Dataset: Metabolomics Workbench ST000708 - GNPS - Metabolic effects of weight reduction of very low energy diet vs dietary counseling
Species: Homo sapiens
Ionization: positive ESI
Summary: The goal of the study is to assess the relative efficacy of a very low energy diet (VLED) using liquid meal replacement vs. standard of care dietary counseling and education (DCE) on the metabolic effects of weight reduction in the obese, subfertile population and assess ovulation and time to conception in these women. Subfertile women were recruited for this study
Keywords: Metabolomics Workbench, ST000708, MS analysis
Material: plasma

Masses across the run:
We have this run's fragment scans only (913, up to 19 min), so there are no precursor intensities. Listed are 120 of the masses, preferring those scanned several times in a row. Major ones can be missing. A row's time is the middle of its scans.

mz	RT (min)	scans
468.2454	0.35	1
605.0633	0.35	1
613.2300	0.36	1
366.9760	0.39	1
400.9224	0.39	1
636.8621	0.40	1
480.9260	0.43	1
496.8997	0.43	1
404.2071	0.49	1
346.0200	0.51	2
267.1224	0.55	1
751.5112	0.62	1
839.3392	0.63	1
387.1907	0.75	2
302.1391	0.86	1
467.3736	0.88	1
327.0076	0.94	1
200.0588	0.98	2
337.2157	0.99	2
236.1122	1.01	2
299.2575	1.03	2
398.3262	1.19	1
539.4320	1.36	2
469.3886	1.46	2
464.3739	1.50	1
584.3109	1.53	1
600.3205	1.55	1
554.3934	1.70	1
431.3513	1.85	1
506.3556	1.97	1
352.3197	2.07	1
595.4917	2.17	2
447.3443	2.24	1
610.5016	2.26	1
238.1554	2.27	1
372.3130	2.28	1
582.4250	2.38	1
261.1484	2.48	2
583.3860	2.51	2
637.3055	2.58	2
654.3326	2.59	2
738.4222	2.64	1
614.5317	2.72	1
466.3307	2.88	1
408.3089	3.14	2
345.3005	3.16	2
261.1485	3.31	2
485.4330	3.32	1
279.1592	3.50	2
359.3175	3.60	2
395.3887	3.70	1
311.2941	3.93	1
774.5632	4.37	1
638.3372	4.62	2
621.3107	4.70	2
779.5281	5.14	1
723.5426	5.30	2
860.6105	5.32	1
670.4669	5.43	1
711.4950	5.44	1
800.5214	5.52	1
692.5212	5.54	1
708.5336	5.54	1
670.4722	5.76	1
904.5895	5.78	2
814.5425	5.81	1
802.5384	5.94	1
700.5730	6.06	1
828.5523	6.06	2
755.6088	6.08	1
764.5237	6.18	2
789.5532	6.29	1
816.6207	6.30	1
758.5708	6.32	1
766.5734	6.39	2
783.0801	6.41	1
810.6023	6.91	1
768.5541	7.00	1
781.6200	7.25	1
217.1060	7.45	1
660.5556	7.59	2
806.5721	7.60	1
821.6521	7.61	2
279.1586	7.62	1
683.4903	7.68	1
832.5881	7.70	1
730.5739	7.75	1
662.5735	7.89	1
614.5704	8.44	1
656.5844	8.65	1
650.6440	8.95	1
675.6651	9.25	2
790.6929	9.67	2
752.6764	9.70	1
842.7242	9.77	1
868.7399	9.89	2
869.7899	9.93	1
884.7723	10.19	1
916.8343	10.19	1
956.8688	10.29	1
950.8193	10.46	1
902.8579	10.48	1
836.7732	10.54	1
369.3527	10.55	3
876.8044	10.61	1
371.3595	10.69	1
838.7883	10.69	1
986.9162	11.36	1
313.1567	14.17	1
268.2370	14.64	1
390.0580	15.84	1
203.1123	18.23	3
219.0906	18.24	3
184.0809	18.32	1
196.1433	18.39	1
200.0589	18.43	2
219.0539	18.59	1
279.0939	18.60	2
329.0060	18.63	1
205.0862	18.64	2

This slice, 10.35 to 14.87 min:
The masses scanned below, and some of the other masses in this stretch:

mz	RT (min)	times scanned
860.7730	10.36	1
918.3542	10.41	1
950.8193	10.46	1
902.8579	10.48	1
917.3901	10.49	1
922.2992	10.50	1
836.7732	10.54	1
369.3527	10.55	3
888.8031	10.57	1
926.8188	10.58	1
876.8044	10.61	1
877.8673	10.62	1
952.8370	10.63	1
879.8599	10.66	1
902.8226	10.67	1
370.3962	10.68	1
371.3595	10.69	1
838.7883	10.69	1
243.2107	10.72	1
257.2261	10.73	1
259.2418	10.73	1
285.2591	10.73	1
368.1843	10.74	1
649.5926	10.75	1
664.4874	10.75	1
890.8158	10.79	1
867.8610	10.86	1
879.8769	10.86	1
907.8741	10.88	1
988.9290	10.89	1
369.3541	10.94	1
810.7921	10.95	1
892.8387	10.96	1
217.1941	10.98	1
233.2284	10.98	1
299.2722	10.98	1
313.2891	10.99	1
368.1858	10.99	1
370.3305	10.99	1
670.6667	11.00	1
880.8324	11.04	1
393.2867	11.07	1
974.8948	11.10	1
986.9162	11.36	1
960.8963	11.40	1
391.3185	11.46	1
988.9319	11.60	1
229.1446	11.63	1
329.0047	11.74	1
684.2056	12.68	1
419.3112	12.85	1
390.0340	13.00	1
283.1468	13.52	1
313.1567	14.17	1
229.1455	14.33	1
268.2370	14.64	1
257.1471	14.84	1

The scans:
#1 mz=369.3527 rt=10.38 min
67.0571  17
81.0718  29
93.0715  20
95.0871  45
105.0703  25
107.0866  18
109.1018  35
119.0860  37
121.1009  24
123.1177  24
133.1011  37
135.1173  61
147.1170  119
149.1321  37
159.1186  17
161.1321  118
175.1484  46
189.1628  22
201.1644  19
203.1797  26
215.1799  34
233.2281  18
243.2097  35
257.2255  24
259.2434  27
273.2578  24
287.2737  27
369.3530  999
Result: Ion formula C27H45+; adduct and structure open. Confidence 1.00. Likely class: Steroids and steroid derivatives.
Peak assignments:
- 369.3530: C27H45+ (precursor)
- 287.2737: C21H35+
- 273.2578: C20H33+
- 259.2434: C19H31+
- 257.2255: C19H29+
- 243.2097: C18H27+
- 215.1799: C16H23+
- 203.1797: C15H23+
- 201.1644: C15H21+
- 189.1628: C14H21+
- 175.1484: C13H19+
- 161.1321: C12H17+
- 149.1321: C11H17+
- 147.1170: C11H15+
- 135.1173: C10H15+
- 133.1011: C10H13+
- 123.1177: C9H15+
- 121.1009: C9H13+
- 119.0860: C9H11+
- 109.1018: C8H13+
- 107.0866: C8H11+
- 105.0703: C8H9+

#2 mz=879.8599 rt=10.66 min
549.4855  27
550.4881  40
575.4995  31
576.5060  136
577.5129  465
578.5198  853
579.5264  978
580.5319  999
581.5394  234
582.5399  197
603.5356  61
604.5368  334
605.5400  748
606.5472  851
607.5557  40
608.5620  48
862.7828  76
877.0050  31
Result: Ion formula probably C56H112NO5+. The selected precursor is its M+1 isotope peak.

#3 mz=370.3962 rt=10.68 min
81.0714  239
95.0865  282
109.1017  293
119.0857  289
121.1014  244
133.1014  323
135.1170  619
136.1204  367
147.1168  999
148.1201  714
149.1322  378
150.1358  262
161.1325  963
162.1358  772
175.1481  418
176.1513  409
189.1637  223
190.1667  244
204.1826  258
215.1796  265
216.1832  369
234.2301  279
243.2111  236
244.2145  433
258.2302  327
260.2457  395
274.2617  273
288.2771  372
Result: Fragments with one fitting formula: 161.1325 C12H17+, 149.1322 C11H17+, 147.1168 C11H15+, 135.1170 C10H15+, 133.1014 C10H13+, 121.1014 C9H13+, 119.0857 C9H11+, 109.1017 C8H13+, 95.0865 C7H11+. Formula: undetermined. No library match.

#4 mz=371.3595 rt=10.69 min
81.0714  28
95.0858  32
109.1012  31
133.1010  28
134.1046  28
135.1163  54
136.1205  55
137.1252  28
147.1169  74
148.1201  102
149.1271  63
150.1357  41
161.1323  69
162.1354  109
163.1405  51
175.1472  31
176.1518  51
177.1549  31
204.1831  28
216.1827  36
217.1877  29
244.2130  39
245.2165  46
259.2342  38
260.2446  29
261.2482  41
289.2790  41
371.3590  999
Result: Fragments with one fitting formula: 161.1323 C12H17+, 147.1169 C11H15+, 135.1163 C10H15+, 133.1010 C10H13+, 109.1012 C8H13+, 95.0858 C7H11+. Formula: undetermined. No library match.

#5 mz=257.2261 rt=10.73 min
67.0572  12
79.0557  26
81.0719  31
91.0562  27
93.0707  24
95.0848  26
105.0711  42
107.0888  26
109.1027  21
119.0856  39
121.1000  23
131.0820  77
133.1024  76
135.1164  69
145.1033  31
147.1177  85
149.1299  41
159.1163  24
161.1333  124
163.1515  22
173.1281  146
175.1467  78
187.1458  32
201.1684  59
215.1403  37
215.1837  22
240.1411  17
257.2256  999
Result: Fragments with one fitting formula: 161.1333 C12H17+, 159.1163 C12H15+, 147.1177 C11H15+, 135.1164 C10H15+, 119.0856 C9H11+, 105.0711 C8H9+, 93.0707 C7H9+. Formula: undetermined. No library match.

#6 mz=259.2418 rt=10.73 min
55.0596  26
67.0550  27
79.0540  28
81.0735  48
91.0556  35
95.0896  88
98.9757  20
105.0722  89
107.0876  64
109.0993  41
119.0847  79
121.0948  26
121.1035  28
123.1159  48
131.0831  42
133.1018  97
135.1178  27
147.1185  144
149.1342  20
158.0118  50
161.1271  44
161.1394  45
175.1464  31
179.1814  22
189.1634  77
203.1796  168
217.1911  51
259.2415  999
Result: Ion formula C19H31+; adduct and structure open. This scan alone may not settle the call.

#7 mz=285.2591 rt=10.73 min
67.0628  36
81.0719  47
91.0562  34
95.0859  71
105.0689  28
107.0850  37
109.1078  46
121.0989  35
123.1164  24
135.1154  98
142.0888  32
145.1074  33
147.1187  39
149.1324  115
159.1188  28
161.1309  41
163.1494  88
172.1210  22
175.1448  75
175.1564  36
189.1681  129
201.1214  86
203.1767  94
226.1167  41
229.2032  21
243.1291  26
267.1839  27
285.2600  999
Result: Ion formula probably C21H33+.

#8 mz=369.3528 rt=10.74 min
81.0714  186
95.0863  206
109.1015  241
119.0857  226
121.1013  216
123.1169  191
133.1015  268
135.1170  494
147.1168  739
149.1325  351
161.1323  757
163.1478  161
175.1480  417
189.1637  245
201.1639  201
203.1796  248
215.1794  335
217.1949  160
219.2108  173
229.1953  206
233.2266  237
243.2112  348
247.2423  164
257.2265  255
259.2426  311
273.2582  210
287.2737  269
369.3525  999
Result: Ion formula C27H45+; adduct and structure open. Confidence 1.00. Likely class: Steroids and steroid derivatives.
Peak assignments:
- 369.3525: C27H45+ (precursor)
- 287.2737: C21H35+
- 273.2582: C20H33+
- 259.2426: C19H31+
- 257.2265: C19H29+
- 247.2423: C18H31+
- 243.2112: C18H27+
- 233.2266: C17H29+
- 229.1953: C17H25+
- 219.2108: C16H27+
- 217.1949: C16H25+
- 215.1794: C16H23+
- 203.1796: C15H23+
- 201.1639: C15H21+
- 189.1637: C14H21+
- 175.1480: C13H19+
- 163.1478: C12H19+
- 161.1323: C12H17+
- 149.1325: C11H17+
- 147.1168: C11H15+
- 135.1170: C10H15+
- 133.1015: C10H13+
- 123.1169: C9H15+
- 121.1013: C9H13+
- 119.0857: C9H11+
- 109.1015: C8H13+
- 95.0863: C7H11+

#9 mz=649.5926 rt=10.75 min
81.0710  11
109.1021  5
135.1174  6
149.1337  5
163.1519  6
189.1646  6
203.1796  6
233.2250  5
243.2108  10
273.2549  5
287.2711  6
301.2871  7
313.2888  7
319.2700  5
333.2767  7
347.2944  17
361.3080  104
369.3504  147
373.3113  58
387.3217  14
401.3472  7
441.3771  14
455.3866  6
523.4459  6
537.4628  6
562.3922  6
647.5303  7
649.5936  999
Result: Tentatively the lipid CE 18:2 (C45H76O2, [M+H]+). Confidence 0.56.
Peak assignments:
- 649.5936: C45H77O2+ (precursor)
- 537.4628: C37H61O2+
- 455.3866: C31H51O2+
- 373.3113: C25H41O2+
- 369.3504: C27H45+
- 361.3080: C24H41O2+
- 347.2944: C23H39O2+
- 333.2767: C22H37O2+
- 313.2888: C23H37+
- 301.2871: C22H37+
- 287.2711: C21H35+
- 243.2108: C18H27+
- 135.1174: C10H15+
- 81.0710: C6H9+

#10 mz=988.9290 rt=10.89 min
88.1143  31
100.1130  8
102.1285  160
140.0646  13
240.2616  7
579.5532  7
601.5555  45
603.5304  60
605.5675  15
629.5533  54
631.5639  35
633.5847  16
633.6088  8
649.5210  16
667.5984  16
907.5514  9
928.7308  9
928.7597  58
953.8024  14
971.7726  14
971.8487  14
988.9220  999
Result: Ion formula C63H122NO6+; adduct and structure open. Confidence 1.00. Likely class: Glycerolipids.
Peak assignments:
- 988.9220: C63H122NO6+ (precursor)
- 633.5847: C41H77O4+
- 631.5639: C41H75O4+
- 603.5304: C39H71O4+
- 601.5555: C40H73O3+

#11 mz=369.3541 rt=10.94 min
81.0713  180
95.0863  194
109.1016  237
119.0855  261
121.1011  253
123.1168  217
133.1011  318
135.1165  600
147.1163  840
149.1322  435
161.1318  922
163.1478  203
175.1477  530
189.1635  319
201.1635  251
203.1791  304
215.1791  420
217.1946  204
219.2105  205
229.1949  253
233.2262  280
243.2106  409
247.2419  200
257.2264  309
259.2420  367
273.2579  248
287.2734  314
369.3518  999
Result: Ion formula C27H45+; adduct and structure open. Confidence 1.00. Likely class: Steroids and steroid derivatives.
Peak assignments:
- 369.3518: C27H45+ (precursor)
- 287.2734: C21H35+
- 273.2579: C20H33+
- 259.2420: C19H31+
- 257.2264: C19H29+
- 247.2419: C18H31+
- 243.2106: C18H27+
- 233.2262: C17H29+
- 229.1949: C17H25+
- 219.2105: C16H27+
- 217.1946: C16H25+
- 215.1791: C16H23+
- 203.1791: C15H23+
- 201.1635: C15H21+
- 189.1635: C14H21+
- 175.1477: C13H19+
- 163.1478: C12H19+
- 161.1318: C12H17+
- 149.1322: C11H17+
- 147.1163: C11H15+
- 135.1165: C10H15+
- 133.1011: C10H13+
- 123.1168: C9H15+
- 121.1011: C9H13+
- 119.0855: C9H11+
- 109.1016: C8H13+
- 95.0863: C7H11+

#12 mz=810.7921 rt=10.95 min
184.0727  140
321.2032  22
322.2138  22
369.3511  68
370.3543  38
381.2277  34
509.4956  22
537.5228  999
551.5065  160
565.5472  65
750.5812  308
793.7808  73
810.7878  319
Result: Ion formula probably C51H104NO5+.
Peak assignments:
- 810.7878: C51H104NO5+ (precursor)
- 537.5228: C35H69O3+
- 369.3511: C27H45+

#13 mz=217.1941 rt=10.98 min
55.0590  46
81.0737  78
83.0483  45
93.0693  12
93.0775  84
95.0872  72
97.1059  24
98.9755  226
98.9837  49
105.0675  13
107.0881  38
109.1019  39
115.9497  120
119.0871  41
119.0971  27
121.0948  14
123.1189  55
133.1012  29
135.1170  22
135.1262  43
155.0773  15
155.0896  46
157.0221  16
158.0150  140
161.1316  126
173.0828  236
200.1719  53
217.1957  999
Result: Ion formula probably C16H25+. The call may need more than this one scan.

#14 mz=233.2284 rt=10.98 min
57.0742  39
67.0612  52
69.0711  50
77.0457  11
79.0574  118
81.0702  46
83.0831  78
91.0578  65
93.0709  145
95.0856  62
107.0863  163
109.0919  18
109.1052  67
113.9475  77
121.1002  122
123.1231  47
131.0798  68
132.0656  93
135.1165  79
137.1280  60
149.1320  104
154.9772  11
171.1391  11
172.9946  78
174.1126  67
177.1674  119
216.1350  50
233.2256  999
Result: Ion formula C17H29+; adduct and structure open. This scan alone may not settle the call.

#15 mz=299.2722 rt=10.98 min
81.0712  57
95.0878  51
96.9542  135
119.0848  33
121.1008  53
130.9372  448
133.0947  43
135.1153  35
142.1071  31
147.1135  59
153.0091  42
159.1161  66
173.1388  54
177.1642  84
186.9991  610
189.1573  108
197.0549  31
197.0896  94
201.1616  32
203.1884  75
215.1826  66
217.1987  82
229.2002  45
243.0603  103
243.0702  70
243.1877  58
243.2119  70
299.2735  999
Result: Fragments with one fitting formula: 121.1008 C9H13+. Formula: undetermined. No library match.

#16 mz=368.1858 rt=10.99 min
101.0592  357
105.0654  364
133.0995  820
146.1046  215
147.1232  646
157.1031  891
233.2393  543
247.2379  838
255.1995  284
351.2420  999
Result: Ion formula probably C22H26NO4+.

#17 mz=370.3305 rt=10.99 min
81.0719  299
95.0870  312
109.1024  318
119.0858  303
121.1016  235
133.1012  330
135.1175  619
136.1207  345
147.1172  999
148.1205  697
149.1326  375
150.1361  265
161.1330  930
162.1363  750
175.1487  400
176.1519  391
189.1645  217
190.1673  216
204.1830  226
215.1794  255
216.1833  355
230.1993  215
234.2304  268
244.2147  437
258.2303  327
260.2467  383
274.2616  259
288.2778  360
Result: Fragments with one fitting formula: 161.1330 C12H17+, 149.1326 C11H17+, 147.1172 C11H15+, 135.1175 C10H15+, 133.1012 C10H13+, 121.1016 C9H13+, 119.0858 C9H11+, 109.1024 C8H13+. Formula: undetermined. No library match.

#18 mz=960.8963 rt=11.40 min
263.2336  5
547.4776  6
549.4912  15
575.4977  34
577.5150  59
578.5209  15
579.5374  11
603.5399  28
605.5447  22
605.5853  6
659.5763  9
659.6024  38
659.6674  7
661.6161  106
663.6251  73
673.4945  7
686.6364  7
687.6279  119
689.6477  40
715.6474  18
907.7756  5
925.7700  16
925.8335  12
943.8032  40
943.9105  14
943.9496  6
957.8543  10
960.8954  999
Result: Ion formula C61H118NO6+; adduct and structure open. Confidence 1.00.
Peak assignments:
- 960.8954: C61H118NO6+ (precursor)
- 715.6474: C46H85NO4+•
- 689.6477: C45H85O4+
- 687.6279: C45H83O4+
- 663.6251: C43H83O4+
- 661.6161: C43H81O4+
- 659.6674: C45H87O2+
- 605.5853: C40H77O3+
- 579.5374: C37H71O4+
- 577.5150: C37H69O4+
- 549.4912: C35H65O4+

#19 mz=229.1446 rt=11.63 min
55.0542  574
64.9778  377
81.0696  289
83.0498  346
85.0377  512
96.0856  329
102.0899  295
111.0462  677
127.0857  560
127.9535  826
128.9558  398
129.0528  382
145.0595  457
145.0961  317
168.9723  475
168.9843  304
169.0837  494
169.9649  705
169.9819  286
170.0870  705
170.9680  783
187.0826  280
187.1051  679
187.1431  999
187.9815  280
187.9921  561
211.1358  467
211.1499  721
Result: Ion formula probably C12H21O4+. The call may need more than this one scan.

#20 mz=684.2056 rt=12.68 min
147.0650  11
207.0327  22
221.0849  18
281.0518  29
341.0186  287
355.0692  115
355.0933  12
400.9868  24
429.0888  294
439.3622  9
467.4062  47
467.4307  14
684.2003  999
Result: Likely siloxane background ion. Confidence 0.95.

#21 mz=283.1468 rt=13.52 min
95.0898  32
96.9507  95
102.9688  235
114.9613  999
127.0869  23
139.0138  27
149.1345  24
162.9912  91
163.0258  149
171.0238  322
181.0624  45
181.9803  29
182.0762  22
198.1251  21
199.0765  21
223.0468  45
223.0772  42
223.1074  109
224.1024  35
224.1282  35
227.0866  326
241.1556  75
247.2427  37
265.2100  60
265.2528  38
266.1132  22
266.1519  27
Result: Ion formula probably C12H28O3PS+. Confidence 0.63. Likely class: Organic phosphoric acids and derivatives.
Peak assignments:
- 227.0866: C8H20O3PS+
- 171.0238: C4H12O3PS+
- 114.9613: H4O3PS+

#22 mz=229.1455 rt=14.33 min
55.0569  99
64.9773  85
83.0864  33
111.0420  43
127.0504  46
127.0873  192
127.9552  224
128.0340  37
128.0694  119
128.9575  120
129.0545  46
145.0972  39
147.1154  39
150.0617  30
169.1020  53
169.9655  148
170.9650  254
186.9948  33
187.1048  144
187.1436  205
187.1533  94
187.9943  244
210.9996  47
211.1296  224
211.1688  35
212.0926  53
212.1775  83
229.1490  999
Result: Losses from the precursor: C6H10O4 to 83.0864. Fragments with one fitting formula: 169.1020 C13H13+, 83.0864 C6H11+. Formula: undetermined. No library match.

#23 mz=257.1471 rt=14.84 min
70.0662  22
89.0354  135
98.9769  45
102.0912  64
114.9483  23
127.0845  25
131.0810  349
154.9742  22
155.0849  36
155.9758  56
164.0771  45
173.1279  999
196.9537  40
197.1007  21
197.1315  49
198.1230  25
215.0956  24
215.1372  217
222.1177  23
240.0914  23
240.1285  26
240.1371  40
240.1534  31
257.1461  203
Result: Losses from the precursor: C2H2O to 215.1372. Fragments with one fitting formula: 131.0810 C5H11N2O2+. Formula: undetermined. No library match.

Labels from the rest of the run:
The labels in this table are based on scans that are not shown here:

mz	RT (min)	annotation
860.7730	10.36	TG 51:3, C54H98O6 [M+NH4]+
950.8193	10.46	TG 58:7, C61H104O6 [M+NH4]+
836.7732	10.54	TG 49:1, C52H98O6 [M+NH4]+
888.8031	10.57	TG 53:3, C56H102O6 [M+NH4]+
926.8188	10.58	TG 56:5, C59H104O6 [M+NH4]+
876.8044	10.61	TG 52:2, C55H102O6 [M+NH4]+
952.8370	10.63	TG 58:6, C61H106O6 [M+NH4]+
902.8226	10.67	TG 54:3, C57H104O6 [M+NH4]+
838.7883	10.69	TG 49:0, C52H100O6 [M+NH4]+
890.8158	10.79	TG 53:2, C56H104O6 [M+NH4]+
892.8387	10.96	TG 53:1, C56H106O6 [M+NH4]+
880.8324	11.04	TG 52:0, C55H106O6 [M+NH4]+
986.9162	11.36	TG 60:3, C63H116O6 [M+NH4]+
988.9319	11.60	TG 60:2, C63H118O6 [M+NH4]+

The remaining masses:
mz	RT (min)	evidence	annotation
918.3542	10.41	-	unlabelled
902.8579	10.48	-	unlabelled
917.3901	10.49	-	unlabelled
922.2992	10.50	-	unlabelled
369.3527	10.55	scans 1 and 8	C27H45+
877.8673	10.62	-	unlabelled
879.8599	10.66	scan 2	perhaps an isotope peak of C56H112NO5+
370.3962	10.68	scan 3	unlabelled
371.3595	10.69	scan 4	unlabelled
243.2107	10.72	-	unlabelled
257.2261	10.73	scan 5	unlabelled
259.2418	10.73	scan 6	probably C19H31+
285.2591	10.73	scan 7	tentatively C21H33+
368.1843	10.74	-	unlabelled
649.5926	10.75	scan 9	tentatively CE 18:2, C45H76O2 [M+H]+
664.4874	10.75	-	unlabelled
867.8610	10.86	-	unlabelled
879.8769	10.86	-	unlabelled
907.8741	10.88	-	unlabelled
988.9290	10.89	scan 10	C63H122NO6+
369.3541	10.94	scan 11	C27H45+
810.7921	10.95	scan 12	tentatively C51H104NO5+
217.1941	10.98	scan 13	tentatively C16H25+
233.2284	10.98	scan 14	probably C17H29+
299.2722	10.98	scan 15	unlabelled
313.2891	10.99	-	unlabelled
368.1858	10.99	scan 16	tentatively C22H26NO4+
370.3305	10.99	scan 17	unlabelled
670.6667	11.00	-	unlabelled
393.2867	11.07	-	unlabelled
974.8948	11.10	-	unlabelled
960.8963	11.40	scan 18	C61H118NO6+
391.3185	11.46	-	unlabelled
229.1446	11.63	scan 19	tentatively C12H21O4+
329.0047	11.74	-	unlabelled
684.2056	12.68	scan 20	probably a siloxane background ion
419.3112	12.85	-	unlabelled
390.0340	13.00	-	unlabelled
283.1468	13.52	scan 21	tentatively C12H28O3PS+
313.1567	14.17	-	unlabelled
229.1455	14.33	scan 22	unlabelled
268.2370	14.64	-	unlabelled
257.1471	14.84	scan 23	unlabelled